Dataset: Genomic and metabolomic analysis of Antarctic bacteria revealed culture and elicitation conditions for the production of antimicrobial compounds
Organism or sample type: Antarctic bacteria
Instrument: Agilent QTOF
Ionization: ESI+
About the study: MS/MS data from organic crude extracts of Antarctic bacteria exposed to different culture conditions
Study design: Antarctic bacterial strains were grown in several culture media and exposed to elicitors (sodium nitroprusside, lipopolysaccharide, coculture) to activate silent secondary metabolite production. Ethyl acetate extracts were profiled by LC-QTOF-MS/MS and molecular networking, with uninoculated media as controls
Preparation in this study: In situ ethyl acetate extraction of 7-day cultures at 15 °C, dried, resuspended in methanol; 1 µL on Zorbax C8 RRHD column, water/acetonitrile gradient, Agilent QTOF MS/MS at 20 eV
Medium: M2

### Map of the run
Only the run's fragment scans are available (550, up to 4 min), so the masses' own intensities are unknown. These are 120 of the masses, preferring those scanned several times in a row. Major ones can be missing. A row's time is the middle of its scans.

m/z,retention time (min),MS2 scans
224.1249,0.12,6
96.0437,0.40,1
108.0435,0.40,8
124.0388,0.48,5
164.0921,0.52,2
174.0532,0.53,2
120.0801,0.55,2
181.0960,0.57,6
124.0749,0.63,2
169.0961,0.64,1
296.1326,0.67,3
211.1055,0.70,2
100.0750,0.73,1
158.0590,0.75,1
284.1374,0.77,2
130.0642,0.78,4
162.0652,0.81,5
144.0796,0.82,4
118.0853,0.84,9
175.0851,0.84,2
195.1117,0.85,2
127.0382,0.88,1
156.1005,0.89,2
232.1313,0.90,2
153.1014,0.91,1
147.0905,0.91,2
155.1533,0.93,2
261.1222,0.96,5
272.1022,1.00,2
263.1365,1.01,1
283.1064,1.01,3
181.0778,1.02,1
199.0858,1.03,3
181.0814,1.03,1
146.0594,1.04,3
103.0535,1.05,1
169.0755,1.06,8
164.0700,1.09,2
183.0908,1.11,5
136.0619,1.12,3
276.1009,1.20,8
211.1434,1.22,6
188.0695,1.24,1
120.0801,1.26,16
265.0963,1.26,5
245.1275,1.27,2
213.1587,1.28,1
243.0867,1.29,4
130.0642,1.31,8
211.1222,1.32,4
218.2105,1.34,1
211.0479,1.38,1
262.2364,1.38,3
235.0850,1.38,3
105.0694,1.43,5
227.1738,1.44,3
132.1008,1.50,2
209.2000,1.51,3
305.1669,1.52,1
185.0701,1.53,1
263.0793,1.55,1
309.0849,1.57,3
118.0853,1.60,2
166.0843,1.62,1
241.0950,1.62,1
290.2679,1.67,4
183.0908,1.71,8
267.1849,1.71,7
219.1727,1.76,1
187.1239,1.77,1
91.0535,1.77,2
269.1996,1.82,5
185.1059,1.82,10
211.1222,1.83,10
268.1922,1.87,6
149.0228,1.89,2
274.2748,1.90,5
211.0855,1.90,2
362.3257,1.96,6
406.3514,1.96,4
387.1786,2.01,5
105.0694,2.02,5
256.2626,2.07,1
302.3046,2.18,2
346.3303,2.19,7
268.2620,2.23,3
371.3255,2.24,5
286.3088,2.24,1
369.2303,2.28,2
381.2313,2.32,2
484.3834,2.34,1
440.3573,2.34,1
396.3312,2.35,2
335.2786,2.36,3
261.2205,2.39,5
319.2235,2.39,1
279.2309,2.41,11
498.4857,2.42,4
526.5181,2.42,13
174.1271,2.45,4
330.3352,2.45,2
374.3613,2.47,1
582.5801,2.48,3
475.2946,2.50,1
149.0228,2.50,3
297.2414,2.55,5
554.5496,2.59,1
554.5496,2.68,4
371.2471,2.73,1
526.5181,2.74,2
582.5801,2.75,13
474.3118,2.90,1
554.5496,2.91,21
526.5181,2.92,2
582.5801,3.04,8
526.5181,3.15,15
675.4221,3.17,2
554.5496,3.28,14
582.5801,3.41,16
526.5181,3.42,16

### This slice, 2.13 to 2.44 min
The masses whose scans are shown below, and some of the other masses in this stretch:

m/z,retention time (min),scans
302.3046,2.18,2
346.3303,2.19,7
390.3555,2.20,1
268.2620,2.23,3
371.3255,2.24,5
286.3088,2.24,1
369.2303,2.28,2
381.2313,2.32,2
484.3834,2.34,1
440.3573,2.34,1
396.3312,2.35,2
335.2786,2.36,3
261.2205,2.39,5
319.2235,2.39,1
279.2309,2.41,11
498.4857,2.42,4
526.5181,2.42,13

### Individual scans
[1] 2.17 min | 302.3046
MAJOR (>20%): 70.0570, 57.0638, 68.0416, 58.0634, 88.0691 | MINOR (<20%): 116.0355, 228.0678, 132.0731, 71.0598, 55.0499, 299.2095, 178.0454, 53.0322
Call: Ion formula probably C18H40NO2+. Some main peaks are unassigned, so the spectrum may be mixed.

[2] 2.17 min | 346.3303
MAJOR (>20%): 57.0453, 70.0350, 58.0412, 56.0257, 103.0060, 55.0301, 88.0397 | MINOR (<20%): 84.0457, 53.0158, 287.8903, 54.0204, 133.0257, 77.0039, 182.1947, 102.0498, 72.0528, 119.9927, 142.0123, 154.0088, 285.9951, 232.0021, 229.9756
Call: Ion formula probably C20H44NO3+. This scan alone may not settle the call. Some main peaks are unassigned, so the spectrum may be mixed.

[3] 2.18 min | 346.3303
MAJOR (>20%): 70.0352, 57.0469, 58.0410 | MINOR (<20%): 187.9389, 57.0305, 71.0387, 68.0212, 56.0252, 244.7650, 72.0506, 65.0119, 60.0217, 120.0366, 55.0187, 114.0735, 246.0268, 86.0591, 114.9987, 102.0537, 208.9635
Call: Ion formula probably C20H44NO3+. This scan alone may not settle the call. Some main peaks are unassigned, so the spectrum may be mixed.

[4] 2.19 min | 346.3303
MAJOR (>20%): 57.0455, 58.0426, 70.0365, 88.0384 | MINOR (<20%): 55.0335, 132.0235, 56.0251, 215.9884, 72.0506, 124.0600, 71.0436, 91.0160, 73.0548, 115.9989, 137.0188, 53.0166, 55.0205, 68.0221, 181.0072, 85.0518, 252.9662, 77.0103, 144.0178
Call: Ion formula probably C20H44NO3+. This scan alone may not settle the call. Some main peaks are unassigned, so the spectrum may be mixed.

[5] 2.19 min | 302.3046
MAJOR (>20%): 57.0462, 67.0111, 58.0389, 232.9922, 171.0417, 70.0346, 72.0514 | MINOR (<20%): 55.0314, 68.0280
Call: Ion formula probably C18H40NO2+. Some main peaks are unassigned, so the spectrum may be mixed.

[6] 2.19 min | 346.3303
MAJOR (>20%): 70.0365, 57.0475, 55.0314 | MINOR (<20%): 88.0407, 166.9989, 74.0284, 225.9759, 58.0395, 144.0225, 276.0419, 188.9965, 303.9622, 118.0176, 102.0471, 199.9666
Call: Ion formula probably C20H44NO3+. This scan alone may not settle the call. Some main peaks are unassigned, so the spectrum may be mixed.

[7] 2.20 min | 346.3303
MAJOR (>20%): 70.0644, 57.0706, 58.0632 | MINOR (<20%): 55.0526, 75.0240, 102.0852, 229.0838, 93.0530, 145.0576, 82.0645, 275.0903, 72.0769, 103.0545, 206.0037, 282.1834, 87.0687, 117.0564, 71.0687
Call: Tentatively 2-[2-(2-hydroxyethoxy)ethyl-tetradecylamino]ethanol, CCCCCCCCCCCCCCN(CCO)CCOCCO or a related isomer (C20H43NO3, [M+H]+). Confidence 0.50.
Fragment ions:
- 55.0526 = C4H7+
- 57.0706 = C4H9+
- 70.0644 = C4H8N+
- 82.0645 = C5H8N+
- 93.0530 = C3H9O3+
Candidates for C20H43NO3 [M+H]+, with the chance of each:
- 43% 2-[2-(2-hydroxyethoxy)ethyl-tetradecylamino]ethanol, CCCCCCCCCCCCCCN(CCO)CCOCCO
- 13% 2-[2-hydroxyethyl(2-tetradecoxyethyl)amino]ethanol, CCCCCCCCCCCCCCOCCN(CCO)CCO
- 44% something else

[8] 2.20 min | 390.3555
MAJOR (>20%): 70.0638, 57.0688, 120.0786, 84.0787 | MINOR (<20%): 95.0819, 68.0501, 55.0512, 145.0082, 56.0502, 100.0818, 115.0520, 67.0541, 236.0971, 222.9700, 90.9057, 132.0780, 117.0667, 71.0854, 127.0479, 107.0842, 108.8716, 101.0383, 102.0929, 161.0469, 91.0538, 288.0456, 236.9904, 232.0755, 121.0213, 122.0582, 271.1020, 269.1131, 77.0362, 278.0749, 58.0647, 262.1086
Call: Small ions: 71.0854 C5H11+, 70.0638 C4H8N+, 68.0501 C4H6N+, 67.0541 C5H7+, 57.0688 C4H9+, 56.0502 C3H6N+. Often a marker: 70.0638 (proline immonium); isomers are possible. Tentative formulas, best first: C22H48NO4+, score 0.38.

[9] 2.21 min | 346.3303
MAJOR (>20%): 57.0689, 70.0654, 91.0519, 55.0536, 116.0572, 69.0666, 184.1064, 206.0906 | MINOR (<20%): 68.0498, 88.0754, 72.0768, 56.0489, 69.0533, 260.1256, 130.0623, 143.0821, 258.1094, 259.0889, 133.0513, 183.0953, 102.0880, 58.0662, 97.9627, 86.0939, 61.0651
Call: Ion formula probably C20H44NO3+. Confidence 0.59.
Fragment ions:
- 55.0536 = C4H7+
- 56.0489 = C3H6N+
- 57.0689 = C4H9+
- 58.0662 = C3H8N+
- 68.0498 = C4H6N+
- 70.0654 = C4H8N+
- 88.0754 = C4H10NO+

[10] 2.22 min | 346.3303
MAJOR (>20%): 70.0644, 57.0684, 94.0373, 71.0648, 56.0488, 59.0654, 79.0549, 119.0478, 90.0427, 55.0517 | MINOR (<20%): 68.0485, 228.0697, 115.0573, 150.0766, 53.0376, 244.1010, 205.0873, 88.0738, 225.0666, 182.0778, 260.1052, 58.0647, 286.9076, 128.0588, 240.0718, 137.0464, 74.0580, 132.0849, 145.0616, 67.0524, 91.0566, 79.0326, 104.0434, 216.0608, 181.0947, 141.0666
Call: Ion formula probably C20H44NO3+.

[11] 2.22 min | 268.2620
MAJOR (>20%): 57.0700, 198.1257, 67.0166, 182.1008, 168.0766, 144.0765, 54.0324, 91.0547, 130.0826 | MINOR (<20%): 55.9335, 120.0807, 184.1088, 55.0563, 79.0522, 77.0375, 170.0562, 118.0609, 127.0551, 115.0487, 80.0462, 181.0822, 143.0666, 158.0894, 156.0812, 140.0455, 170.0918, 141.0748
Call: Ion formula C17H34NO+; adduct and structure open. This scan alone may not settle the call. Some main peaks are unassigned, so the spectrum may be mixed.

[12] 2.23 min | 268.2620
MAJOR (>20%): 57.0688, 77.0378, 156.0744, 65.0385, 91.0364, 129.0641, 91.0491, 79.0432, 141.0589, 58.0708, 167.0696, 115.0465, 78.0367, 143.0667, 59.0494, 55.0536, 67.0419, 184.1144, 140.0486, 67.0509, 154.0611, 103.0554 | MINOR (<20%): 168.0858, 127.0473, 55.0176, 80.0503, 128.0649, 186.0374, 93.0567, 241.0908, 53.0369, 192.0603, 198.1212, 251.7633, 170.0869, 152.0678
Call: Ion formula C17H34NO+; adduct and structure open. This scan alone may not settle the call. Some main peaks are unassigned, so the spectrum may be mixed.

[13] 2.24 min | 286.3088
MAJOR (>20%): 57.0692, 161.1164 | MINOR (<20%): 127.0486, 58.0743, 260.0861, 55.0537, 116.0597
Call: Ion formula probably C18H40NO+. This scan alone may not settle the call. Confidence 0.75.
Fragment ions:
- 55.0537 = C4H7+
- 57.0692 = C4H9+

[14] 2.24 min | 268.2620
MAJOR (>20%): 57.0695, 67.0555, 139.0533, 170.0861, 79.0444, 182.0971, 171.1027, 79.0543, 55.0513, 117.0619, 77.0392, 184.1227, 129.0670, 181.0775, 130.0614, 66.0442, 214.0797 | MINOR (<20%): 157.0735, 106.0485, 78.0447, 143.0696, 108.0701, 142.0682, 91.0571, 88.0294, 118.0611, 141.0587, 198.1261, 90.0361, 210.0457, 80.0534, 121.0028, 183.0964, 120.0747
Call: Ion formula probably C17H34NO+. Some main peaks are unassigned, so the spectrum may be mixed.

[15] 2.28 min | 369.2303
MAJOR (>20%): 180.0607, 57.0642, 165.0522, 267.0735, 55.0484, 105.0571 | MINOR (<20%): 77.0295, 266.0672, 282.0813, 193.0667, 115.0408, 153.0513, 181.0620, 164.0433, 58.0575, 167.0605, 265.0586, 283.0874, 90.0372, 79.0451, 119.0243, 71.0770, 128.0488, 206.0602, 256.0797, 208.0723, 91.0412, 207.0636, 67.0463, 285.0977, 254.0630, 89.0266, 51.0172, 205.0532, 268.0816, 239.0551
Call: Ion formula probably C24H30N2Na+. This ion alone may not settle the call. Some main peaks are unassigned, so the spectrum may be mixed.

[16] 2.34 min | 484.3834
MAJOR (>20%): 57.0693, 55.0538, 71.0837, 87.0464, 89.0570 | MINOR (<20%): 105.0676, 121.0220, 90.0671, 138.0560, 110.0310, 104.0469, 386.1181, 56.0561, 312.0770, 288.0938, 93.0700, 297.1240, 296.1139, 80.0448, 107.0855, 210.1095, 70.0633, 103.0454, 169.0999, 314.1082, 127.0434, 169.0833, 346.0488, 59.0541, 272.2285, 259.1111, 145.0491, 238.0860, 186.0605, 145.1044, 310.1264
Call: Ion formula probably C24H54NO8+. Confidence 0.58.
Fragment ions:
- 55.0538 = C4H7+
- 57.0693 = C4H9+
- 71.0837 = C5H11+
- 93.0700 = C7H9+
- 107.0855 = C8H11+
- 145.0491 = C6H9O4+
- 169.0999 = C13H13+
- 186.0605 = C4H12NO7+
Candidates for C24H50O8 [M+NH4]+, with the chance of each:
- 38% CCCCCCCCCCOCCOCCOCCOCCOCCOCCOCCO
- 62% something else

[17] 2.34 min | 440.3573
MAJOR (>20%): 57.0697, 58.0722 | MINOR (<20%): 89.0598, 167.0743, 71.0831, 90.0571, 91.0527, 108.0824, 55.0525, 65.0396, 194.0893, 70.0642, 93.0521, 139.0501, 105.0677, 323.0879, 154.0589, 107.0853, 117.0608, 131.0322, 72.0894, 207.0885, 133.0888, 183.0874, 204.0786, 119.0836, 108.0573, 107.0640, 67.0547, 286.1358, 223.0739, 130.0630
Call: Tentatively CCCCCCCCCCOCCOCCOCCOCCOCCOCCO or a related isomer (C22H46O7, [M+NH4]+). Confidence 0.68.
Fragment ions:
- 55.0525 = C4H7+
- 57.0697 = C4H9+
- 65.0396 = C5H5+
- 89.0598 = C4H9O2+
- 91.0527 = C7H7+
- 107.0853 = C8H11+
- 131.0322 = C5H7O4+

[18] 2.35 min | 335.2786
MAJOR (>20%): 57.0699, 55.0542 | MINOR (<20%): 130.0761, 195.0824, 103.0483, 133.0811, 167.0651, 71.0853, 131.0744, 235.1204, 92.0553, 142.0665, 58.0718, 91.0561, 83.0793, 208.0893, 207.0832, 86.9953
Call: Likely formula C18H38O5 ([M+H]+, ion C18H39O5+). Confidence 0.92. Likely class: Organooxygen compounds. This scan alone may not settle the call.
Fragment ions:
- 55.0542 = C4H7+
- 57.0699 = C4H9+
- 71.0853 = C5H11+
Candidates for C18H38O5 [M+H]+, with the chance of each:
- 42% 2-[2-[2-(2-decoxyethoxy)ethoxy]ethoxy]ethanol, CCCCCCCCCCOCCOCCOCCOCCO
- 5% 2-[2-[2-[2-(3-methylnonoxy)ethoxy]ethoxy]ethoxy]ethanol, CCCCCCC(C)CCOCCOCCOCCOCCO
- 53% something else

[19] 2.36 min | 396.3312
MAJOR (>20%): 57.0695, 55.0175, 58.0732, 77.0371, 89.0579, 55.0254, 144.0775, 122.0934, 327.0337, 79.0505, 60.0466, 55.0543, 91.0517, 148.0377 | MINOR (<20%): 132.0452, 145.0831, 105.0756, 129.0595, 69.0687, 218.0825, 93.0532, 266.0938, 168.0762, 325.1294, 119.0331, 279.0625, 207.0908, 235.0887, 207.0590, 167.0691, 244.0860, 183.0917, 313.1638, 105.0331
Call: Ion formula probably C20H46NO6+. This scan alone may not settle the call.

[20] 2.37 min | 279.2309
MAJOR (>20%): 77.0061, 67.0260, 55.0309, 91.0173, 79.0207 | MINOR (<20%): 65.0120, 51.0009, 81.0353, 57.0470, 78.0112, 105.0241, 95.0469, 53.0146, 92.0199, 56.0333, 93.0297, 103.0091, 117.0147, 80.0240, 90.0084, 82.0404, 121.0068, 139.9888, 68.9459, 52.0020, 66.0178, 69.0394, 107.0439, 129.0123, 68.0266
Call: Ion formula probably C18H31O2+. This scan alone may not settle the call. Some main peaks are unassigned, so the spectrum may be mixed.

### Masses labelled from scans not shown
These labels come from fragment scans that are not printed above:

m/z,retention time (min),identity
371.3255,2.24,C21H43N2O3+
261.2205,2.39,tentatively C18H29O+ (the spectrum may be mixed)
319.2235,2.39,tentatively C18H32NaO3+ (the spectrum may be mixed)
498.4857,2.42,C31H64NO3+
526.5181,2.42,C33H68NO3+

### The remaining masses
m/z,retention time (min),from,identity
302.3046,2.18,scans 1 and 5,tentatively C18H40NO2+ (the spectrum may be mixed)
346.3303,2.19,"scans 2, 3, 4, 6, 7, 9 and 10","tentatively 2-[2-(2-hydroxyethoxy)ethyl-tetradecylamino]ethanol or an isomer, C20H43NO3 [M+H]+, usually a lab contaminant"
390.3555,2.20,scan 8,not assigned
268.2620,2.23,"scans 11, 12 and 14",probably C17H34NO+ (the spectrum may be mixed)
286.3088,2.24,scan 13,tentatively C18H40NO+
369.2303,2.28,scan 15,tentatively C24H30N2Na+ (the spectrum may be mixed)
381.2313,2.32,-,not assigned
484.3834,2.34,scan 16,tentatively C24H54NO8+
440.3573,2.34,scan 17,"tentatively CCCCCCCCCCOCCOCCOCCOCCOCCOCCO or an isomer, C22H46O7 [M+NH4]+, usually a lab contaminant"
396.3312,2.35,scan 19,tentatively C20H46NO6+
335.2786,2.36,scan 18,probably C18H38O5 [M+H]+
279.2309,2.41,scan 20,tentatively C18H31O2+ (the spectrum may be mixed)